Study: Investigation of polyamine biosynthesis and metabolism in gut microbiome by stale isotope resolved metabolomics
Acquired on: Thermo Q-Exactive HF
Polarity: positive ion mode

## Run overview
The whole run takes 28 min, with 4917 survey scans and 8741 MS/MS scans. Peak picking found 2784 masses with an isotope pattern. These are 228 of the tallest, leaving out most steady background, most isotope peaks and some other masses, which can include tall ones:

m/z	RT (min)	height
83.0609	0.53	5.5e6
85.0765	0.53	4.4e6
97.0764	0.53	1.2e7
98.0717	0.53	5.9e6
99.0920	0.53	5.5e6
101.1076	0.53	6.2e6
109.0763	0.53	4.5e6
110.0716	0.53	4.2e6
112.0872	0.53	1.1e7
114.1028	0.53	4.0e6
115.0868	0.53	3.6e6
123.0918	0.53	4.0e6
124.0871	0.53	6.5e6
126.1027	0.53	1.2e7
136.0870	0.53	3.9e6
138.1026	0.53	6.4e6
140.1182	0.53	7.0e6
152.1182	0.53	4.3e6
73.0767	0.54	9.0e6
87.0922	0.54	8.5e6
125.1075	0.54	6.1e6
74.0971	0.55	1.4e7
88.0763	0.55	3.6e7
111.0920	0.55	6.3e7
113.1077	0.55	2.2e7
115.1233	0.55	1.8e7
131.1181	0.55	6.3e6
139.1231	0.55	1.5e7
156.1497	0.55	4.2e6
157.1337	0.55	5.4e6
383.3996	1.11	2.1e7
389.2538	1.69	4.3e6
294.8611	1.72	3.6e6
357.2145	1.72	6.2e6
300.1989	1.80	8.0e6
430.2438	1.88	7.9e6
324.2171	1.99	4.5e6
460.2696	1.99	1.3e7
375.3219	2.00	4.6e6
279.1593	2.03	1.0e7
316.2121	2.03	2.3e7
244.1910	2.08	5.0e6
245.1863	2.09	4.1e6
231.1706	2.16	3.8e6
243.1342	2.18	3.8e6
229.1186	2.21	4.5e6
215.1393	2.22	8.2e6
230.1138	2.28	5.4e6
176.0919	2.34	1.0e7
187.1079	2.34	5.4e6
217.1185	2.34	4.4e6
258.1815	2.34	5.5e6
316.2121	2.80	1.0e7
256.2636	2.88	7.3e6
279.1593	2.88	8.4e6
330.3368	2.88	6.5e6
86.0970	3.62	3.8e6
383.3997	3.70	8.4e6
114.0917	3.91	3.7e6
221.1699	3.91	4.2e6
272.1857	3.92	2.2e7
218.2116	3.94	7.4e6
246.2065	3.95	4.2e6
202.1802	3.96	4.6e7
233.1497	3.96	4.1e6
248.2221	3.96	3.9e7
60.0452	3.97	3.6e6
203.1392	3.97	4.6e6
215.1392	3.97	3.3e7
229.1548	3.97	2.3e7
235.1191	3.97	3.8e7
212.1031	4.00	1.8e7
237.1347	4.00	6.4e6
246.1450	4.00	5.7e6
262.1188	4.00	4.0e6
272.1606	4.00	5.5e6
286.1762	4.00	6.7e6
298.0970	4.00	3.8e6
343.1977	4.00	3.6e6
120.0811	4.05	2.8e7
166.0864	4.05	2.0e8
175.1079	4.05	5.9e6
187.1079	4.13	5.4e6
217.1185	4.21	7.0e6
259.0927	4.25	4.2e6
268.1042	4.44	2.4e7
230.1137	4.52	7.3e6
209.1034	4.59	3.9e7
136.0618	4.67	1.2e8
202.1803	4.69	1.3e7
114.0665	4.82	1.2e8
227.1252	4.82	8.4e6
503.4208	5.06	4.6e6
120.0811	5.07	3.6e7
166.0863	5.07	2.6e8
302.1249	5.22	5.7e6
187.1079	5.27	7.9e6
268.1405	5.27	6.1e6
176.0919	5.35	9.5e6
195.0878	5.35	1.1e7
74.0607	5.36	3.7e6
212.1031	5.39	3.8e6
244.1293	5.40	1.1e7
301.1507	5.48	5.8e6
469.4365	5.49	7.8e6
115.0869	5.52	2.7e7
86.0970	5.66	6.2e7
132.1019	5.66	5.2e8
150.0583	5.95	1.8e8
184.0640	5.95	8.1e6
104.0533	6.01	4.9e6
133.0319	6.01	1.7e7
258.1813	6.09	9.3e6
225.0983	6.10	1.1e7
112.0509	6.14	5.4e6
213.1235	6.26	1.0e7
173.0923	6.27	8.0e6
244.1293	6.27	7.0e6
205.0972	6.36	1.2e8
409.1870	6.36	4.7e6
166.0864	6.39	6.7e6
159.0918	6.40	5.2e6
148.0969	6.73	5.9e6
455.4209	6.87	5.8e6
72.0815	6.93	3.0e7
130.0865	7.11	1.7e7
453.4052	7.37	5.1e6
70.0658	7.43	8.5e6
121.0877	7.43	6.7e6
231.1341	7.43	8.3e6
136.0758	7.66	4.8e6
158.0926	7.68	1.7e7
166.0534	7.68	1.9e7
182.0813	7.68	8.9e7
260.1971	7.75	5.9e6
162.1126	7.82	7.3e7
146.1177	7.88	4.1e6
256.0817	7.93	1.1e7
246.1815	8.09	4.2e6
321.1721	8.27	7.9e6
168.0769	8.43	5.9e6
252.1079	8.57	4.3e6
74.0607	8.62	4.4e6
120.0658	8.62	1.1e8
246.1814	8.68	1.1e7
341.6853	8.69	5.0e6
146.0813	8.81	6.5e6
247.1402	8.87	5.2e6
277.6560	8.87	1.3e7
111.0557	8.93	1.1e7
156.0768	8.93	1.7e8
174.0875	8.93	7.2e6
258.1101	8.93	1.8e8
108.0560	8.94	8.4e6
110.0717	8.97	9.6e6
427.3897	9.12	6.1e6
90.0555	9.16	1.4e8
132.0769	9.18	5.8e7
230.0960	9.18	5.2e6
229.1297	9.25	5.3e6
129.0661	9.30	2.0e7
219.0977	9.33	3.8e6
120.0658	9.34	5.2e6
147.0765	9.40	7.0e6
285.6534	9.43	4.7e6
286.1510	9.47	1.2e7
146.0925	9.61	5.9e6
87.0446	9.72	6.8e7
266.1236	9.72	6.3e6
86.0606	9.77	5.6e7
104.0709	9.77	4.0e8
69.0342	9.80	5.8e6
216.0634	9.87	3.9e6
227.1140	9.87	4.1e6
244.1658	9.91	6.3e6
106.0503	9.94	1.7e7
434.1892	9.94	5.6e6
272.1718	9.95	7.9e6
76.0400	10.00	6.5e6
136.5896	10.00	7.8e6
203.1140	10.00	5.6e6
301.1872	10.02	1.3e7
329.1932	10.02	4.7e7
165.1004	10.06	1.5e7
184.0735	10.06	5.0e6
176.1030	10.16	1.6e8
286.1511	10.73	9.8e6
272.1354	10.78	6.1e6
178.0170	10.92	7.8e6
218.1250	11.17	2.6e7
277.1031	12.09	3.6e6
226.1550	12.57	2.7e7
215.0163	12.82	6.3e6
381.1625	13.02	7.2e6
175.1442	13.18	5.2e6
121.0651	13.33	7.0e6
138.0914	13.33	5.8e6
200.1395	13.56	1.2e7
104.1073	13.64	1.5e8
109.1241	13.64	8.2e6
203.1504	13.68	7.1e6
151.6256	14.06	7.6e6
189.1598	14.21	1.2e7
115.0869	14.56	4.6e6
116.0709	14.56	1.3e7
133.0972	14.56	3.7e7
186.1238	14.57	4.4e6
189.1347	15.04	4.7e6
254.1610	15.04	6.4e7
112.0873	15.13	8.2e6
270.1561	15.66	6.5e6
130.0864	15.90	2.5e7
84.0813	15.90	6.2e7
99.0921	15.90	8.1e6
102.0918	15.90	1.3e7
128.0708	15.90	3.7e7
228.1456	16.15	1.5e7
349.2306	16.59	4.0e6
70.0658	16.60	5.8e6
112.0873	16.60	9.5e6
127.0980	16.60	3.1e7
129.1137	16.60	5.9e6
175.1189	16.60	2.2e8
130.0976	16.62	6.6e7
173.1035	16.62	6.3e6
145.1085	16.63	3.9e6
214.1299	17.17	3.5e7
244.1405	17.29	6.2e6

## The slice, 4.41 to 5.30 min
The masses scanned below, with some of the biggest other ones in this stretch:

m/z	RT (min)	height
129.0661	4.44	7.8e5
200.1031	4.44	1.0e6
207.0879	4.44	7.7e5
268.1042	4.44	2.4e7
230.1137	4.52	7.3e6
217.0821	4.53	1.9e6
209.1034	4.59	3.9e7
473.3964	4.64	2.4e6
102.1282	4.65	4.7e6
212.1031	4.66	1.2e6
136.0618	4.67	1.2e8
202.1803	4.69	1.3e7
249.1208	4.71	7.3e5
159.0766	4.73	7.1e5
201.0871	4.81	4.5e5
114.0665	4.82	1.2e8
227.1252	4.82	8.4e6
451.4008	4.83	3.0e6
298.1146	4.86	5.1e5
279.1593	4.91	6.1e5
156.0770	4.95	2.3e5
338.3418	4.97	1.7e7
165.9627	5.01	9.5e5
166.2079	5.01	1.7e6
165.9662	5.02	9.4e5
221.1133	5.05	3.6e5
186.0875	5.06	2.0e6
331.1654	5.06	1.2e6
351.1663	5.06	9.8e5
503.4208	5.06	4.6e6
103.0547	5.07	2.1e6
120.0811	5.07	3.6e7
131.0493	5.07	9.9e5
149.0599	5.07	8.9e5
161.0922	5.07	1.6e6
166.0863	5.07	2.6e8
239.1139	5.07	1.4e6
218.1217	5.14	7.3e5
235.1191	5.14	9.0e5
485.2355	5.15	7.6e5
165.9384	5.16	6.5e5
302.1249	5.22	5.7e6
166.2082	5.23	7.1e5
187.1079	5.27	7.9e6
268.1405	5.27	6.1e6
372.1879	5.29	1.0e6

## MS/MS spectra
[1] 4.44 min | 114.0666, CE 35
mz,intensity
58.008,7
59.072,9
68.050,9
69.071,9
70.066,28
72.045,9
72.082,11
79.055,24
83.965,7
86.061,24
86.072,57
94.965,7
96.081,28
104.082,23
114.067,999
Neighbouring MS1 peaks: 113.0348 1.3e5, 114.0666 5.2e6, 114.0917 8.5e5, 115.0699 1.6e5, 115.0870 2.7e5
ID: [M+H]+ of C4H7N3O; best candidate, uncertain: Creatinine, CN1CC(=O)NC1=N.

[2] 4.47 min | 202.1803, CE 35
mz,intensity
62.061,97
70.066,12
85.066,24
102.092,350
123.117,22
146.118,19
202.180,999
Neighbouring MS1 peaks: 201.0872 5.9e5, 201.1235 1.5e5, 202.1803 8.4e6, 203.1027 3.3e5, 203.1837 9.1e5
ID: Likely 4-Hydroxy-1-(2-hydroxyethyl)-2,2,6,6-tetramethylpiperidine, CC1(C)CC(O)CC(C)(C)N1CCO (C11H23NO2, [M+H]+). (p = 0.78). Class: Piperidines.
Assigned peaks: 202.180: C11H24NO2+ (precursor) | 146.118: C7H16NO2+ loss of C4H8 | 123.117: C9H15+ | 102.092: C5H12NO+ | 85.066: C5H9O+ | 62.061: C2H8NO+
Candidates for C11H23NO2 [M+H]+, with the chance of each: 0.78 4-Hydroxy-1-(2-hydroxyethyl)-2,2,6,6-tetramethylpiperidine, CC1(C)CC(O)CC(C)(C)N1CCO | 0.04 1-(2-hydroxyethyl)-2,2,5,6-tetramethylpiperidin-4-ol, CC1C(O)CC(C)(C)N(CCO)C1C | 0.04 1-(2-hydroxyethyl)-2,2,5,5-tetramethylpiperidin-4-ol, CC1(C)CN(CCO)C(C)(C)CC1O | 0.14 none of these

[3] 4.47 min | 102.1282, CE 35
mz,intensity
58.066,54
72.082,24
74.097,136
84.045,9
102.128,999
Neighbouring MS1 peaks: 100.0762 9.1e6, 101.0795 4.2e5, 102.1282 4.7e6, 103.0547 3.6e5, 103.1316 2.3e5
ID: [M+H]+ of C6H15N; best candidate, uncertain: Triethylamine, CCN(CC)CC. (p = 0.55).
Assigned peaks: 102.128: C6H16N+ (precursor) | 74.097: C4H12N+ loss of C2H4 | 72.082: C4H10N+ loss of C2H6 | 58.066: C3H8N+ loss of C3H8
Candidates for C6H15N [M+H]+, with the chance of each: 0.55 Triethylamine, CCN(CC)CC | 0.45 none of these

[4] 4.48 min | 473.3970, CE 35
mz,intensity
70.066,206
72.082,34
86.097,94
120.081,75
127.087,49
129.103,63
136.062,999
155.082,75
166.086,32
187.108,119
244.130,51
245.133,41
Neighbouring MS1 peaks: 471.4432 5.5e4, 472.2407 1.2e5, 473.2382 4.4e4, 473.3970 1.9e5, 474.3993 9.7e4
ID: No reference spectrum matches. Formula: undetermined. Small ions: 155.082 C7H11N2O2+, 136.062 C5H6N5+, 129.103 C6H13N2O+, 120.081 C8H10N+, 86.097 C5H12N+, 70.066 C4H8N+.

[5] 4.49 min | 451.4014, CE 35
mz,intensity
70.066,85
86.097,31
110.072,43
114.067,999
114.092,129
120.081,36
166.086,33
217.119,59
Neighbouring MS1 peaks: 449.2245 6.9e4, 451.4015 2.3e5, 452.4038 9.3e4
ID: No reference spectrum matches. Tentative formulas, best first: C26H51N4O2+, score 0.18. Small ions: 114.092 C6H12NO+, 114.067 C4H8N3O+, 70.066 C4H8N+.

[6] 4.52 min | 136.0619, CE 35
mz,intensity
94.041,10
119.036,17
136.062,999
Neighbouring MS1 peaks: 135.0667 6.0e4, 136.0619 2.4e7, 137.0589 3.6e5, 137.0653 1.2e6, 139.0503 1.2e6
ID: Ion formula C5H6N5+; adduct and structure open. May be an in-source fragment. (p = 1.00).
Assigned peaks: 136.062: C5H6N5+ (precursor) | 119.036: C5H3N4+ loss of NH3 | 94.041: C4H4N3+ loss of CH2N2

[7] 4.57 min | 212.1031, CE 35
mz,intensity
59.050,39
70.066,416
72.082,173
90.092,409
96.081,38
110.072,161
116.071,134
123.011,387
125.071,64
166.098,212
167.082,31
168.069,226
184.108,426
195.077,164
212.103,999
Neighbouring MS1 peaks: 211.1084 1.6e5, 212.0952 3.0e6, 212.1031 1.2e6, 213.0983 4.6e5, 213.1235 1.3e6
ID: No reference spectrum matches. Tentative formulas, best first: C9H14N3O3+, score 0.97. If right, neutral C9H13N3O3, [M+H]+. Assuming C9H14N3O3+: fragment formulas: 195.077 C9H11N2O3+, 184.108 C8H14N3O2+, 167.082 C8H11N2O2+, 166.098 C8H12N3O+, 125.071 C6H9N2O+, 116.071 C5H10NO2+, 110.072 C5H8N3+, 96.081 C6H10N+, 72.082 C4H10N+, 70.066 C4H8N+, 59.050 C3H7O+. Losses from the precursor: NH3 to 195.077, CO to 184.108, CH2O2 to 166.098. The spectrum may be mixed.

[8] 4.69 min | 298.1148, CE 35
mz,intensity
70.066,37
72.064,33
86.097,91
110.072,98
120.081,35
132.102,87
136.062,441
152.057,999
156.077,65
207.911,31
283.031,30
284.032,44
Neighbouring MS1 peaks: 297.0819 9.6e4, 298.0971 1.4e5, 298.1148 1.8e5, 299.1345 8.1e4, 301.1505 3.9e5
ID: Ion formula C11H16N5O5+; adduct and structure open. (p = 1.00).
Assigned peaks: 156.077: C6H10N3O2+ | 152.057: C5H6N5O+ | 136.062: C5H6N5+ | 110.072: C5H8N3+ | 86.097: C5H12N+

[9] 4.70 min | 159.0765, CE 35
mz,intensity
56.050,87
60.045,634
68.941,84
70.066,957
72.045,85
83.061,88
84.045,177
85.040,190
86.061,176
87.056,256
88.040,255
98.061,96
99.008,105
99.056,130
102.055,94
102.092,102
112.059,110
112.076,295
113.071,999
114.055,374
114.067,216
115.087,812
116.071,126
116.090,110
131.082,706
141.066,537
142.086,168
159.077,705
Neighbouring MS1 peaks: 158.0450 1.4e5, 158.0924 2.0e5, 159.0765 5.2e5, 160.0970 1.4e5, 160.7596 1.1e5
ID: Ion formula C6H11N2O3+; adduct and structure open. May be an in-source fragment. (p = 1.00).
Assigned peaks: 159.077: C6H11N2O3+ (precursor) | 141.066: C6H9N2O2+ loss of H2O | 131.082: C5H11N2O2+ loss of CO | 116.071: C5H10NO2+ loss of HNCO | 115.087: C5H11N2O+ loss of CO2 | 114.055: C5H8NO2+ loss of CH3NO | 113.071: C5H9N2O+ loss of CH2O2 | 102.055: C4H8NO2+ loss of C2H3NO | 99.056: C4H7N2O+ loss of C2H4O2 | 99.008: C4H3O3+ loss of C2H8N2 | 98.061: C5H8NO+ loss of CH3NO2 | 88.040: C3H6NO2+ loss of C3H5NO | 87.056: C3H7N2O+ loss of C3H4O2 | 86.061: C4H8NO+ loss of C2H3NO2 | 85.040: C3H5N2O+ loss of C3H6O2 | 84.045: C4H6NO+ loss of C2H5NO2 | 83.061: C4H7N2+ loss of C2H4O3 | 72.045: C3H6NO+ loss of C3H5NO2 | 70.066: C4H8N+ loss of C2H3NO3 | 60.045: C2H6NO+ loss of C4H5NO2 | 56.050: C3H6N+

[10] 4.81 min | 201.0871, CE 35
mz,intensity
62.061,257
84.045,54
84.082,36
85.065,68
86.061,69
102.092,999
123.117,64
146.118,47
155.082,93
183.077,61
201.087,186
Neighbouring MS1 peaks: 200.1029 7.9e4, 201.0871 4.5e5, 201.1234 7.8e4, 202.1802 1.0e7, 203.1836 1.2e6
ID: Ion formula C8H13N2O4+; adduct and structure open. (p = 0.95).
Assigned peaks: 201.087: C8H13N2O4+ (precursor) | 183.077: C8H11N2O3+ loss of H2O | 155.082: C7H11N2O2+ loss of CH2O2 | 102.092: C5H12NO+ loss of C3HNO3 | 86.061: C4H8NO+ | 85.065: C5H9O+ | 84.045: C4H6NO+ | 62.061: C2H8NO+

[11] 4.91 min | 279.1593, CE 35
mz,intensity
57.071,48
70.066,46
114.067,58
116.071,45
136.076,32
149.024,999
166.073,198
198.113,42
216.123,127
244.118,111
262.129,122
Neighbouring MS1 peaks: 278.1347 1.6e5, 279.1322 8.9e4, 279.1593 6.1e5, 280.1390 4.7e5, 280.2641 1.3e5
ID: Ion formula C16H23O4+; adduct and structure open. (p = 0.98). Class: Benzene and substituted derivatives.
Assigned peaks: 149.024: C8H5O3+ | 57.071: C4H9+
Candidates for C16H22O4 [M+H]+, with the chance of each: 0.10 Dibutyl phthalate, CCCCOC(=O)c1ccccc1C(=O)OCCCC | 0.07 Diisobutyl phthalate, CC(C)COC(=O)c1ccccc1C(=O)OCC(C)C | 0.06 Octyl hydrogen phthalate, CCCCCCCCOC(=O)c1ccccc1C(=O)O | 0.03 2-Methyl butyl propyl phthalate, CCCOC(=O)c1ccccc1C(=O)OCC(C)CC | 0.74 none of these

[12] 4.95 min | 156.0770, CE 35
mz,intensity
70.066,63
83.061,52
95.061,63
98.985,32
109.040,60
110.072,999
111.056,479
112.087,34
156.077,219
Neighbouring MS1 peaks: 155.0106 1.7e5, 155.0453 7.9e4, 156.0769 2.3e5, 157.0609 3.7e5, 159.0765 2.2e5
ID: Ion formula C6H10N3O2+; adduct and structure open. May be an in-source fragment. (p = 1.00).
Assigned peaks: 156.077: C6H10N3O2+ (precursor) | 111.056: C5H7N2O+ loss of CH3NO | 110.072: C5H8N3+ loss of CH2O2 | 109.040: C5H5N2O+ loss of CH5NO | 95.061: C5H7N2+ loss of CH3NO2 | 83.061: C4H7N2+ loss of C2H3NO2 | 70.066: C4H8N+ loss of C2H2N2O2

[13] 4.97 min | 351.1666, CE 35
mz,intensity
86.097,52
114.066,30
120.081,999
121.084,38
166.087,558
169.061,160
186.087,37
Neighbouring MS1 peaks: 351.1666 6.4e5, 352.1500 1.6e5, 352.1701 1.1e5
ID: Likely formula C16H22N4O5 ([M+H]+, ion C16H23N4O5+). (p = 0.77).
Assigned peaks: 169.061: C7H9N2O3+ | 166.087: C9H12NO2+ | 120.081: C8H10N+ | 86.097: C5H12N+

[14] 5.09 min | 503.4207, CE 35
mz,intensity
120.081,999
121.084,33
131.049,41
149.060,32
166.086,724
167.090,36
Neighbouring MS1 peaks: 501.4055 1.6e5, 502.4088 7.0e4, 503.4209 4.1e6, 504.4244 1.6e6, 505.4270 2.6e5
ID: Likely formula C31H51NO3 ([M+NH4]+, ion C31H55N2O3+). (p = 0.93). Class: Carboxylic acids and derivatives.
Assigned peaks: 166.086: C9H12NO2+ | 131.049: C9H7O+ | 120.081: C8H10N+

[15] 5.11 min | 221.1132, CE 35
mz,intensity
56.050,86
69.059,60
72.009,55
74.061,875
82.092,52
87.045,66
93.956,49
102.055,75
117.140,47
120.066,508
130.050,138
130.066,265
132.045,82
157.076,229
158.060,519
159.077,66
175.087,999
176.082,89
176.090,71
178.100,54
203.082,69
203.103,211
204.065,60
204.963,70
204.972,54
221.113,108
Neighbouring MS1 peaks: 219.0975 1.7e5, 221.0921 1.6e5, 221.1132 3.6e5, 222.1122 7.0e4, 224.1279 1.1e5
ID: Ion formula C8H17N2O5+; adduct and structure open.

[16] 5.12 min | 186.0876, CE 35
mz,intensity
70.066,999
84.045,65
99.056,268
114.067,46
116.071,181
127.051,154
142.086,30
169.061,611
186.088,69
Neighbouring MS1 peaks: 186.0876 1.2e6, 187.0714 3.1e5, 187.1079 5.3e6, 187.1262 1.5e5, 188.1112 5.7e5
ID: Likely formula C7H11N3O3 ([M+H]+, ion C7H12N3O3+). (p = 0.70).
Assigned peaks: 186.088: C7H12N3O3+ (precursor) | 169.061: C7H9N2O3+ loss of NH3 | 127.051: C5H7N2O2+ loss of C2H5NO | 116.071: C5H10NO2+ loss of C2H2N2O | 114.067: C4H8N3O+ loss of C3H4O2 | 99.056: C4H7N2O+ loss of C3H5NO2 | 84.045: C4H6NO+ | 70.066: C4H8N+

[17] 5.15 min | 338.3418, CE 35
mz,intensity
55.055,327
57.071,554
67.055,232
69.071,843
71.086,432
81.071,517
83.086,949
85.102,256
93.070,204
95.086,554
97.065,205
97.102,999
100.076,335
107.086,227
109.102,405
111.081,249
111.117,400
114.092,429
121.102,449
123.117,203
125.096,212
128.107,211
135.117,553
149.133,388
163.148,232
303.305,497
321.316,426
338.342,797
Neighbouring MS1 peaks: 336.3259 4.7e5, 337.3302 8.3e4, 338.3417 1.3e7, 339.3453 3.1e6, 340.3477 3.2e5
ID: Ion formula C22H44NO+; adduct and structure open. (p = 1.00).
Assigned peaks: 338.342: C22H44NO+ (precursor) | 321.316: C22H41O+ loss of NH3 | 303.305: C22H39+ loss of H2O + NH3 | 163.148: C12H19+ | 149.133: C11H17+ | 135.117: C10H15+ | 128.107: C7H14NO+ | 125.096: C8H13O+ | 123.117: C9H15+ | 121.102: C9H13+ | 114.092: C6H12NO+ | 111.117: C8H15+ | 111.081: C7H11O+ | 109.102: C8H13+ | 107.086: C8H11+ | 100.076: C5H10NO+ | 97.102: C7H13+ | 97.065: C6H9O+ | 95.086: C7H11+ | 93.070: C7H9+ | 85.102: C6H13+ | 83.086: C6H11+ | 81.071: C6H9+ | 71.086: C5H11+ | 69.071: C5H9+ | 67.055: C5H7+ | 57.071: C4H9+ | 55.055: C4H7+

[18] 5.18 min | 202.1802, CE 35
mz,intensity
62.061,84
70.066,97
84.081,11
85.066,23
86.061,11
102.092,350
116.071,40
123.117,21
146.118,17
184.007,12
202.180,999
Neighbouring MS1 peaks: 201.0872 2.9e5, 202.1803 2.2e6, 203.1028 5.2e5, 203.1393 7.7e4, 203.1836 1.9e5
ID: Tentative: 4-Hydroxy-1-(2-hydroxyethyl)-2,2,6,6-tetramethylpiperidine (C11H23NO2, [M+H]+), CC1(C)CC(O)CC(C)(C)N1CCO, or a close isomer.
Assigned peaks: 202.180: C11H24NO2+ (precursor) | 146.118: C7H16NO2+ loss of C4H8 | 123.117: C9H15+ | 102.092: C5H12NO+ | 85.066: C5H9O+ | 84.081: C5H10N+ | 62.061: C2H8NO+

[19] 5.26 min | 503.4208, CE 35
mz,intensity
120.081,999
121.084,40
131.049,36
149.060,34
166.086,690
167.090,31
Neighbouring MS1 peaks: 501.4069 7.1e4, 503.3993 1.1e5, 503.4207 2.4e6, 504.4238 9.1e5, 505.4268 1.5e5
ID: Likely formula C31H51NO3 ([M+NH4]+, ion C31H55N2O3+). (p = 0.93). Class: Carboxylic acids and derivatives.
Assigned peaks: 166.086: C9H12NO2+ | 120.081: C8H10N+

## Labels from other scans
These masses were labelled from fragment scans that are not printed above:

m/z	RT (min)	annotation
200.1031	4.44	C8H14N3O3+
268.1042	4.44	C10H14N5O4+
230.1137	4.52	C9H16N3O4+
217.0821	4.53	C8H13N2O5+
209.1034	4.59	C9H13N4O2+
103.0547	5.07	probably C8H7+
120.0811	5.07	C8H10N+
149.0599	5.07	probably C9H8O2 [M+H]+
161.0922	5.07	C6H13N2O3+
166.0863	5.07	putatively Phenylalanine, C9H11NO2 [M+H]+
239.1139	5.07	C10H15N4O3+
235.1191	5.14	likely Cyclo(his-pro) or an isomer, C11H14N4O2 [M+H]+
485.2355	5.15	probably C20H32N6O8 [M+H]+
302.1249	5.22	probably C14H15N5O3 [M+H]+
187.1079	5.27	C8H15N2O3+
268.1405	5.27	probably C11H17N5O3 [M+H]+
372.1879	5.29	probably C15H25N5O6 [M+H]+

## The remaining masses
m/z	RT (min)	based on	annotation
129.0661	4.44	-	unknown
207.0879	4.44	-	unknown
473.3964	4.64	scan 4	unknown
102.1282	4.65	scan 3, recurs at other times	tentatively Triethylamine, C6H15N [M+H]+, usually a lab contaminant (perhaps background, or a peak's tail)
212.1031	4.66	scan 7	unknown
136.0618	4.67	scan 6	C5H6N5+
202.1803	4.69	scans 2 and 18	likely 4-Hydroxy-1-(2-hydroxyethyl)-2,2,6,6-tetramethylpiperidine, C11H23NO2 [M+H]+, usually a lab contaminant
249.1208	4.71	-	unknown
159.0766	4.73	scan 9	C6H11N2O3+
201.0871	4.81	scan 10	C8H13N2O4+
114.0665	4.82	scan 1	tentatively Creatinine, C4H7N3O [M+H]+
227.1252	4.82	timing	probably [2M+H]+ of the molecule that gives 114.0665 (tentatively Creatinine)
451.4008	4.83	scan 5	unknown
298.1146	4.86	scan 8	C11H16N5O5+
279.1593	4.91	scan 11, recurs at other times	C16H23O4+ (perhaps background, or a peak's tail)
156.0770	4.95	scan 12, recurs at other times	C6H10N3O2+ (perhaps background, or a peak's tail)
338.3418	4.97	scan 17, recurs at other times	C22H44NO+ (perhaps background, or a peak's tail)
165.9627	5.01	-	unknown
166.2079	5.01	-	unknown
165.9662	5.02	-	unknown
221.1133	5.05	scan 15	probably C8H17N2O5+
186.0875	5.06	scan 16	probably C7H11N3O3 [M+H]+
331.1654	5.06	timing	probably [2M+H]+ of the molecule that gives 166.0863 (putatively Phenylalanine)
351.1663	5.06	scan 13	probably C16H22N4O5 [M+H]+
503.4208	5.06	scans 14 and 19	probably C31H51NO3 [M+NH4]+
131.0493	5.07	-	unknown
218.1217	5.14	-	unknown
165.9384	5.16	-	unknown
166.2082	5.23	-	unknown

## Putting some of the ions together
- At 4.82 min, 2 masses probably come from one molecule, tentatively Creatinine (C4H7N3O): 114.0665 [M+H]+ and 227.1252 [2M+H]+.
- At 5.07 min, 2 masses probably come from one molecule, putatively Phenylalanine (C9H11NO2): 166.0863 [M+H]+ and 331.1654 [2M+H]+.